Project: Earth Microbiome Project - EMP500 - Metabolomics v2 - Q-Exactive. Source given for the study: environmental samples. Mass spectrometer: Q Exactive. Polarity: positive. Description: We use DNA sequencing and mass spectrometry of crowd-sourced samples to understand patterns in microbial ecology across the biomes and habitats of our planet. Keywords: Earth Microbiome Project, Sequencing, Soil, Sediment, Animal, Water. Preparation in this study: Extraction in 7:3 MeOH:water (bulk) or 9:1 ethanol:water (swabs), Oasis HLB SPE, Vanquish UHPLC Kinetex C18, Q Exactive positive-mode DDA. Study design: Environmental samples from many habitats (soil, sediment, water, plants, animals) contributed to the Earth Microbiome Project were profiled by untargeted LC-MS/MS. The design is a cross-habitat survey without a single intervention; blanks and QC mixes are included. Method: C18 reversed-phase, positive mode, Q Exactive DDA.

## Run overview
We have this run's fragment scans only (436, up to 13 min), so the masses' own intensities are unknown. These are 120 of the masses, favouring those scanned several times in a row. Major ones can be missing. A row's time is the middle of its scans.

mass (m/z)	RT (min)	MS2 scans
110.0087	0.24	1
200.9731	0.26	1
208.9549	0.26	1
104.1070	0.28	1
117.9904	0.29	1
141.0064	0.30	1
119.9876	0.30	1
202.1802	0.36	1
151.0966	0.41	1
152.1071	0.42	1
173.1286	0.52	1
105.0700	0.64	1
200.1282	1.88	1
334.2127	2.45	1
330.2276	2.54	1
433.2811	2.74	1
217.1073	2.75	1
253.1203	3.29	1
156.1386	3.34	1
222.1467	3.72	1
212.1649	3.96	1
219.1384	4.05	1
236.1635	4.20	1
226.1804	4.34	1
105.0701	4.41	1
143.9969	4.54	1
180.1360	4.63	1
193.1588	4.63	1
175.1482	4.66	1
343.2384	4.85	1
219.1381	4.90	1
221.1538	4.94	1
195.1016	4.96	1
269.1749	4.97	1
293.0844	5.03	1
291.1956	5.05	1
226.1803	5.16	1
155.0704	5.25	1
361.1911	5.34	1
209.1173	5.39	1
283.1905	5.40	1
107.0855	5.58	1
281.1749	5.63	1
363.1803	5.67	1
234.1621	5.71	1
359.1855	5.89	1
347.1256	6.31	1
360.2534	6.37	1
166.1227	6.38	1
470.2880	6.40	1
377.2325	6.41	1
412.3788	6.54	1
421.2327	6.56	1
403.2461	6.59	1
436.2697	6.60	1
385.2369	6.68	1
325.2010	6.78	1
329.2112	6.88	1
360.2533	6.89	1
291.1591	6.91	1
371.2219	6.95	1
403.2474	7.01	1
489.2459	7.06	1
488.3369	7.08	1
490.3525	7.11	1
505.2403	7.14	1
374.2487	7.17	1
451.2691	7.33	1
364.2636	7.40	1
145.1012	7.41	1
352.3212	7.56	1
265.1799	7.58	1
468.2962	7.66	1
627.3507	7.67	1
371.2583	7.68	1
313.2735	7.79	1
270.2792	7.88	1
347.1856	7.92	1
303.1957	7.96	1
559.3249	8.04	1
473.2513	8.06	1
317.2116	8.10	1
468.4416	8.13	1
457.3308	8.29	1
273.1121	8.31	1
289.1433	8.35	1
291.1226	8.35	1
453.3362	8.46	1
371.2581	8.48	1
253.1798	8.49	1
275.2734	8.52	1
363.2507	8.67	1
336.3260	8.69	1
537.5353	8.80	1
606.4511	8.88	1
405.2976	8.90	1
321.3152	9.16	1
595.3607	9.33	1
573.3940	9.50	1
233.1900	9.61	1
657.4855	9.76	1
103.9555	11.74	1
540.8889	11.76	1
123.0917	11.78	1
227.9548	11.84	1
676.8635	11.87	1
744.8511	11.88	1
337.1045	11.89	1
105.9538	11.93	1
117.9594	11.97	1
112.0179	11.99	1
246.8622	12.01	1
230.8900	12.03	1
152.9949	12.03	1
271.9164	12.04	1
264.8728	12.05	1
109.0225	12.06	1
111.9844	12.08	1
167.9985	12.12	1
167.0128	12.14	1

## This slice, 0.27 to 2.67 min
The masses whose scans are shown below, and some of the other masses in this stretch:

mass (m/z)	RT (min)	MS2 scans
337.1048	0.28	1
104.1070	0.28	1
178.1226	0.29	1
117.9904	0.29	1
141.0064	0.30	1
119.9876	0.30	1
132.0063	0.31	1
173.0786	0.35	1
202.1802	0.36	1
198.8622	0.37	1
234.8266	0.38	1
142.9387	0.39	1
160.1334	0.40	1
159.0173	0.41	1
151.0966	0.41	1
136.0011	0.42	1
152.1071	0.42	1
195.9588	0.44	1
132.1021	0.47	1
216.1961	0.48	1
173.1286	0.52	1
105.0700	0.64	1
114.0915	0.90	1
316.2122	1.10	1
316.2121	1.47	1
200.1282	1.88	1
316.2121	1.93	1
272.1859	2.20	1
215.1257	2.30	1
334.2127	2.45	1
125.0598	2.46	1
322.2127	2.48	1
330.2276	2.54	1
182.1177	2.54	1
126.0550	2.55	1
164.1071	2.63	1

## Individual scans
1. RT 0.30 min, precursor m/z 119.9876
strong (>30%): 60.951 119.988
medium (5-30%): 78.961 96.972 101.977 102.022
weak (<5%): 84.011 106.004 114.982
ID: Likely inorganic or metal-containing ion.

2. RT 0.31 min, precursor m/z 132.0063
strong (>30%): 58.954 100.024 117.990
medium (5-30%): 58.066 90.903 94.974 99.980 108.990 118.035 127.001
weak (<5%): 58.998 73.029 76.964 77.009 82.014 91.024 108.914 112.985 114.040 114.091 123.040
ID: Probably not a sample metabolite as such: magnesium adduct ion, MgC3H7NOCl+.

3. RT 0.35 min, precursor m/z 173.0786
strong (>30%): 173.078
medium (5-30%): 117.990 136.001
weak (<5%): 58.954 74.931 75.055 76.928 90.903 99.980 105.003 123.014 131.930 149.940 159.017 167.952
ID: Composition C6H14NaO4+; not identified further. Another ion of the same compound would help confirm this.

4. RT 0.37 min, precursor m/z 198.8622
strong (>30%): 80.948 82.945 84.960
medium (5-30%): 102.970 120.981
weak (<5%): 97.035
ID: Likely inorganic or metal-containing ion.

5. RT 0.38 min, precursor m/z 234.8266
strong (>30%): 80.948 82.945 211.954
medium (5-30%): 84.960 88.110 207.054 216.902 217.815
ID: Likely inorganic or metal-containing ion.

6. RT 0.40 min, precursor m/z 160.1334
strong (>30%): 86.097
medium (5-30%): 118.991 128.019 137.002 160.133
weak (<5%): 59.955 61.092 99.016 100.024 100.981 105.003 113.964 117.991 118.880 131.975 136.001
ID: Ion formula probably C8H18NO2+.
Fragment ions:
86.097 C5H12N+ (loss of C3H6O2)
160.133 C8H18NO2+ precursor

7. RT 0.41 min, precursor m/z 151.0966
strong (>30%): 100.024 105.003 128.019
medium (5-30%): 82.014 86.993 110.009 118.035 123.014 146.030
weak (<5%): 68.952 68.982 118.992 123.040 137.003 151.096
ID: Composition C6H15O4+; not identified further. Much of the strong signal is not assigned to this ion.

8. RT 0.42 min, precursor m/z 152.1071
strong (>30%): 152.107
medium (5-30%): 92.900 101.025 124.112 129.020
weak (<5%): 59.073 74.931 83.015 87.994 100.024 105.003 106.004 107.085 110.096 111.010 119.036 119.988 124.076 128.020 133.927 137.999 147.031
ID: Ion formula probably C9H14NO+.

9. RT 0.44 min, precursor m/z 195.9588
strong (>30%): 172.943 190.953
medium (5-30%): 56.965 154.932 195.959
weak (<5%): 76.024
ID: Likely inorganic or metal-containing ion.

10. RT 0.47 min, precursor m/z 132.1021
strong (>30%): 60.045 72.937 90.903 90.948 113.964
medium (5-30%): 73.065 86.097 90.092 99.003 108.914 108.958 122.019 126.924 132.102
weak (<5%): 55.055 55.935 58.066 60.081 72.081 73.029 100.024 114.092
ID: Ion C6H14NO2+, likely [M+H]+ of C6H13NO2; structure open. Much of the strong signal is not assigned to this ion.

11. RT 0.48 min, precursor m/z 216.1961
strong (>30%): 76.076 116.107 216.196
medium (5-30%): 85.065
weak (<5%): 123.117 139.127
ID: Ion C12H26NO2+, likely [M+H]+ of C12H25NO2; structure open.
Fragment ions:
76.076 C3H10NO+ (loss of C9H16O)
85.065 C5H9O+ (loss of C7H17NO)
116.107 C6H14NO+ (loss of C6H12O)
123.117 C9H15+
216.196 C12H26NO2+ precursor

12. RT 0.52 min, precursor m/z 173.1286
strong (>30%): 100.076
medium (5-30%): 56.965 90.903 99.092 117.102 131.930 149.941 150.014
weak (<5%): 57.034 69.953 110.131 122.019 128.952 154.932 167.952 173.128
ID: Tentatively N-[2-(propanoylamino)ethyl]propanamide, CCC(=O)NCCNC(=O)CC (C8H16N2O2, [M+H]+).
Structure candidates for C8H16N2O2 [M+H]+, most likely first:
N-[2-(propanoylamino)ethyl]propanamide, CCC(=O)NCCNC(=O)CC, p=63%
not listed, p=37%
Fragment ions:
99.092 C5H11N2+ (loss of C3H6O2)
100.076 C5H10NO+ (loss of C3H7NO)
117.102 C5H13N2O+ (loss of C3H4O)
173.128 C8H17N2O2+ precursor

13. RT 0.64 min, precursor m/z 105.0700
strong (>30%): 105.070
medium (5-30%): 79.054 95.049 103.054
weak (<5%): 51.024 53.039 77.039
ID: Composition C8H9+; not identified further.

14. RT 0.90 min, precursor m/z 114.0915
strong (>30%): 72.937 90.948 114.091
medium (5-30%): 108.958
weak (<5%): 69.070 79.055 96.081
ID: Ion formula probably C6H12NO+. Much of the strong signal is not assigned to this ion.

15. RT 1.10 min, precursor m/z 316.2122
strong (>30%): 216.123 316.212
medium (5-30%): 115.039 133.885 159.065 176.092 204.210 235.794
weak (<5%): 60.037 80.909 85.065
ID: Tentatively COC(=O)CCC(=O)OCCN1C(C)(C)CC(O)CC1(C)C (C16H29NO5, [M+H]+).
Structure candidates for C16H29NO5 [M+H]+, most likely first:
COC(=O)CCC(=O)OCCN1C(C)(C)CC(O)CC1(C)C, p=63%
C=C(CC(=O)OC)OOCCN1C(C)(C)CC(O)CC1(C)C, p=6%
COC(=O)CCC(=O)OCCN1C(C)(C)CCC(O)C1(C)C, p=3%
not listed, p=28%
Fragment ions:
85.065 C5H9O+
115.039 C5H7O3+
159.065 C7H11O4+ (loss of C9H19NO)
176.092 C7H14NO4+ (loss of C9H16O)
216.123 C10H18NO4+ (loss of C6H12O)
316.212 C16H30NO5+ precursor

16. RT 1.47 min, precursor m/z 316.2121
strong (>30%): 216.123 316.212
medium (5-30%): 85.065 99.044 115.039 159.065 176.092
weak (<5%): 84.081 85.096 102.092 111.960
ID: Tentatively COC(=O)CCC(=O)OCCN1C(C)(C)CC(O)CC1(C)C (C16H29NO5, [M+H]+).
Structure candidates for C16H29NO5 [M+H]+, most likely first:
COC(=O)CCC(=O)OCCN1C(C)(C)CC(O)CC1(C)C, p=65%
C=C(CC(=O)OC)OOCCN1C(C)(C)CC(O)CC1(C)C, p=6%
COC(=O)CCC(=O)OCCN1C(C)(C)CCC(O)C1(C)C, p=3%
not listed, p=26%
Fragment ions:
85.065 C5H9O+
99.044 C5H7O2+
102.092 C5H12NO+
115.039 C5H7O3+
159.065 C7H11O4+ (loss of C9H19NO)
176.092 C7H14NO4+ (loss of C9H16O)
216.123 C10H18NO4+ (loss of C6H12O)
316.212 C16H30NO5+ precursor

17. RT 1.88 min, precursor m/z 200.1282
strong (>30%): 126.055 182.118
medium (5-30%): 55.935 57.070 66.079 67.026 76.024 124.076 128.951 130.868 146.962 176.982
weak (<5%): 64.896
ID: Ion formula probably C10H18NO3+. Another ion of the same compound would help confirm this.
Fragment ions:
57.070 C4H9+ (loss of C6H9NO3)
182.118 C10H16NO2+ (loss of H2O)

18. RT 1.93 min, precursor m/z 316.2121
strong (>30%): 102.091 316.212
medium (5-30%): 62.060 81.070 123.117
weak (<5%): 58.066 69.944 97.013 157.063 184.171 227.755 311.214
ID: Ion C16H30NO5+, likely [M+H]+ of C16H29NO5; structure open. Class: Fatty Acyls.
Structure candidates for C16H29NO5 [M+H]+, most likely first:
COC(=O)CCC(=O)OCCN1C(C)(C)CC(O)CC1(C)C, p=11%
CC1(C)CC(OC(=O)CCCC(=O)O)CC(C)(C)N1CCO (in silico), p=3%
COC(=O)CCC(=O)OC1CC(C)(C)N(CCO)C(C)(C)C1 (in silico), p=3%
not listed, p=83%
Fragment ions:
62.060 C2H8NO+
81.070 C6H9+
102.091 C5H12NO+
123.117 C9H15+ (loss of C7H15NO5)
316.212 C16H30NO5+ precursor

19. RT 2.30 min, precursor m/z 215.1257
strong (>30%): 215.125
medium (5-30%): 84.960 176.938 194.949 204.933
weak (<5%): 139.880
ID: Likely inorganic or metal-containing ion. A better scan would help confirm this.

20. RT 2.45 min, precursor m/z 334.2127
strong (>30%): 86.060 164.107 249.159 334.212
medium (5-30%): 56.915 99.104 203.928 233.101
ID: Ion C18H28N3O3+, likely [M+H]+ of C18H27N3O3; structure open.
Fragment ions:
86.060 C4H8NO+
164.107 C10H14NO+ (loss of C8H14N2O2)
249.159 C14H21N2O2+ (loss of C4H7NO)
334.212 C18H28N3O3+ precursor

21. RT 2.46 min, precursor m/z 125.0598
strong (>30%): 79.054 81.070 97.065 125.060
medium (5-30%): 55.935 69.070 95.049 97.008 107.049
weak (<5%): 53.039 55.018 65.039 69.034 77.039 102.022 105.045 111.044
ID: Composition C7H9O2+; not identified further.
Fragment ions:
53.039 C4H5+ (loss of C3H4O2)
69.070 C5H9+ (loss of C2O2)
79.054 C6H7+ (loss of CH2O2)
81.070 C6H9+ (loss of CO2)
95.049 C6H7O+ (loss of CH2O)
97.065 C6H9O+ (loss of CO)
107.049 C7H7O+ (loss of H2O)
125.060 C7H9O2+ precursor

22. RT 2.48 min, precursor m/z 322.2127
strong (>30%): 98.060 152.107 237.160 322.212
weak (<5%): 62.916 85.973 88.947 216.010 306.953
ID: Ion C17H28N3O3+, likely [M+H]+ of C17H27N3O3; structure open.
Fragment ions:
98.060 C5H8NO+
152.107 C9H14NO+ (loss of C8H14N2O2)
237.160 C13H21N2O2+ (loss of C4H7NO)
322.212 C17H28N3O3+ precursor

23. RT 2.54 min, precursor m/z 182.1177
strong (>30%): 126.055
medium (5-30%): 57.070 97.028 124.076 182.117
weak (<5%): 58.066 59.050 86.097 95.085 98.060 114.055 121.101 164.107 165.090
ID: Composition C10H16NO2+; not identified further.
Fragment ions:
57.070 C4H9+ (loss of C6H7NO2)
59.050 C3H7O+ (loss of C7H9NO)
86.097 C5H12N+ (loss of C5H4O2)
97.028 C5H5O2+ (loss of C5H11N)
124.076 C7H10NO+ (loss of C3H6O)
126.055 C6H8NO2+ (loss of C4H8)
182.117 C10H16NO2+ precursor

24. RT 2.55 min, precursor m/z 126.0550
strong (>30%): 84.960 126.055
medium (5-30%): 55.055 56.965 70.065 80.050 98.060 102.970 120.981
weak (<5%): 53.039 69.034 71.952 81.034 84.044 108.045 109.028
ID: Composition C6H8NO2+; not identified further. Much of the strong signal is not assigned to this ion.

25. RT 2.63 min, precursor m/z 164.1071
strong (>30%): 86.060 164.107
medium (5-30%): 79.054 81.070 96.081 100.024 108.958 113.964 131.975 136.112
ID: Composition C10H14NO+; not identified further.
Fragment ions:
79.054 C6H7+ (loss of C4H7NO)
81.070 C6H9+ (loss of C4H5NO)
86.060 C4H8NO+ (loss of C6H6)
96.081 C6H10N+ (loss of C4H4O)
136.112 C9H14N+ (loss of CO)
164.107 C10H14NO+ precursor

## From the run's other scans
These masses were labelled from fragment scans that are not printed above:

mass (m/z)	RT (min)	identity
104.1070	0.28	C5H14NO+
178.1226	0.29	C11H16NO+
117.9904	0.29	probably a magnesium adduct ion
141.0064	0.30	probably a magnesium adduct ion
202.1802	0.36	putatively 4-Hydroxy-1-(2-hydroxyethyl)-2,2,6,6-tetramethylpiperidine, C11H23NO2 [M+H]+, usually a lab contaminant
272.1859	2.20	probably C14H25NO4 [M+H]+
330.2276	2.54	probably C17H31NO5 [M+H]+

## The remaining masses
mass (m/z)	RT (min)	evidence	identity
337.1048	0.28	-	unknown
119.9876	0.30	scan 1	probably an inorganic or metal-containing ion
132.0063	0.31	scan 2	probably a magnesium adduct ion
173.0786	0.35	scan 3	probably C6H14NaO4+
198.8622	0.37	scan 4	probably an inorganic or metal-containing ion
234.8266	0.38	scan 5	probably an inorganic or metal-containing ion
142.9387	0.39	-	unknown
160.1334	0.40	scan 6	tentatively C8H18NO2+
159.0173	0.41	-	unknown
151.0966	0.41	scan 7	probably C6H15O4+ (the spectrum may be mixed)
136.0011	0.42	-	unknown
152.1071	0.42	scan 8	tentatively C9H14NO+
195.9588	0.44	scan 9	probably an inorganic or metal-containing ion
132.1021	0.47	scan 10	probably C6H13NO2 [M+H]+ (the spectrum may be mixed)
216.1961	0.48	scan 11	probably C12H25NO2 [M+H]+
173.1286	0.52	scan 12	tentatively N-[2-(propanoylamino)ethyl]propanamide, C8H16N2O2 [M+H]+, usually a lab contaminant
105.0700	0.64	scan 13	probably C8H9+
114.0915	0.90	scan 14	tentatively C6H12NO+ (the spectrum may be mixed)
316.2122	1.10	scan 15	tentatively COC(=O)CCC(=O)OCCN1C(C)(C)CC(O)CC1(C)C, C16H29NO5 [M+H]+, usually a lab contaminant
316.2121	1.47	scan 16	tentatively COC(=O)CCC(=O)OCCN1C(C)(C)CC(O)CC1(C)C, C16H29NO5 [M+H]+, usually a lab contaminant
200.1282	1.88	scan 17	tentatively C10H18NO3+
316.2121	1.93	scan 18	probably C16H29NO5 [M+H]+
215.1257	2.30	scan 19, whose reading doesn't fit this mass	unknown
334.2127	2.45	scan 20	probably C18H27N3O3 [M+H]+
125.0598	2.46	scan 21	C7H9O2+
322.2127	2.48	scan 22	probably C17H27N3O3 [M+H]+
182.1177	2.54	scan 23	C10H16NO2+
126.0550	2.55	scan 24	probably C6H8NO2+ (the spectrum may be mixed)
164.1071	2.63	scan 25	C10H14NO+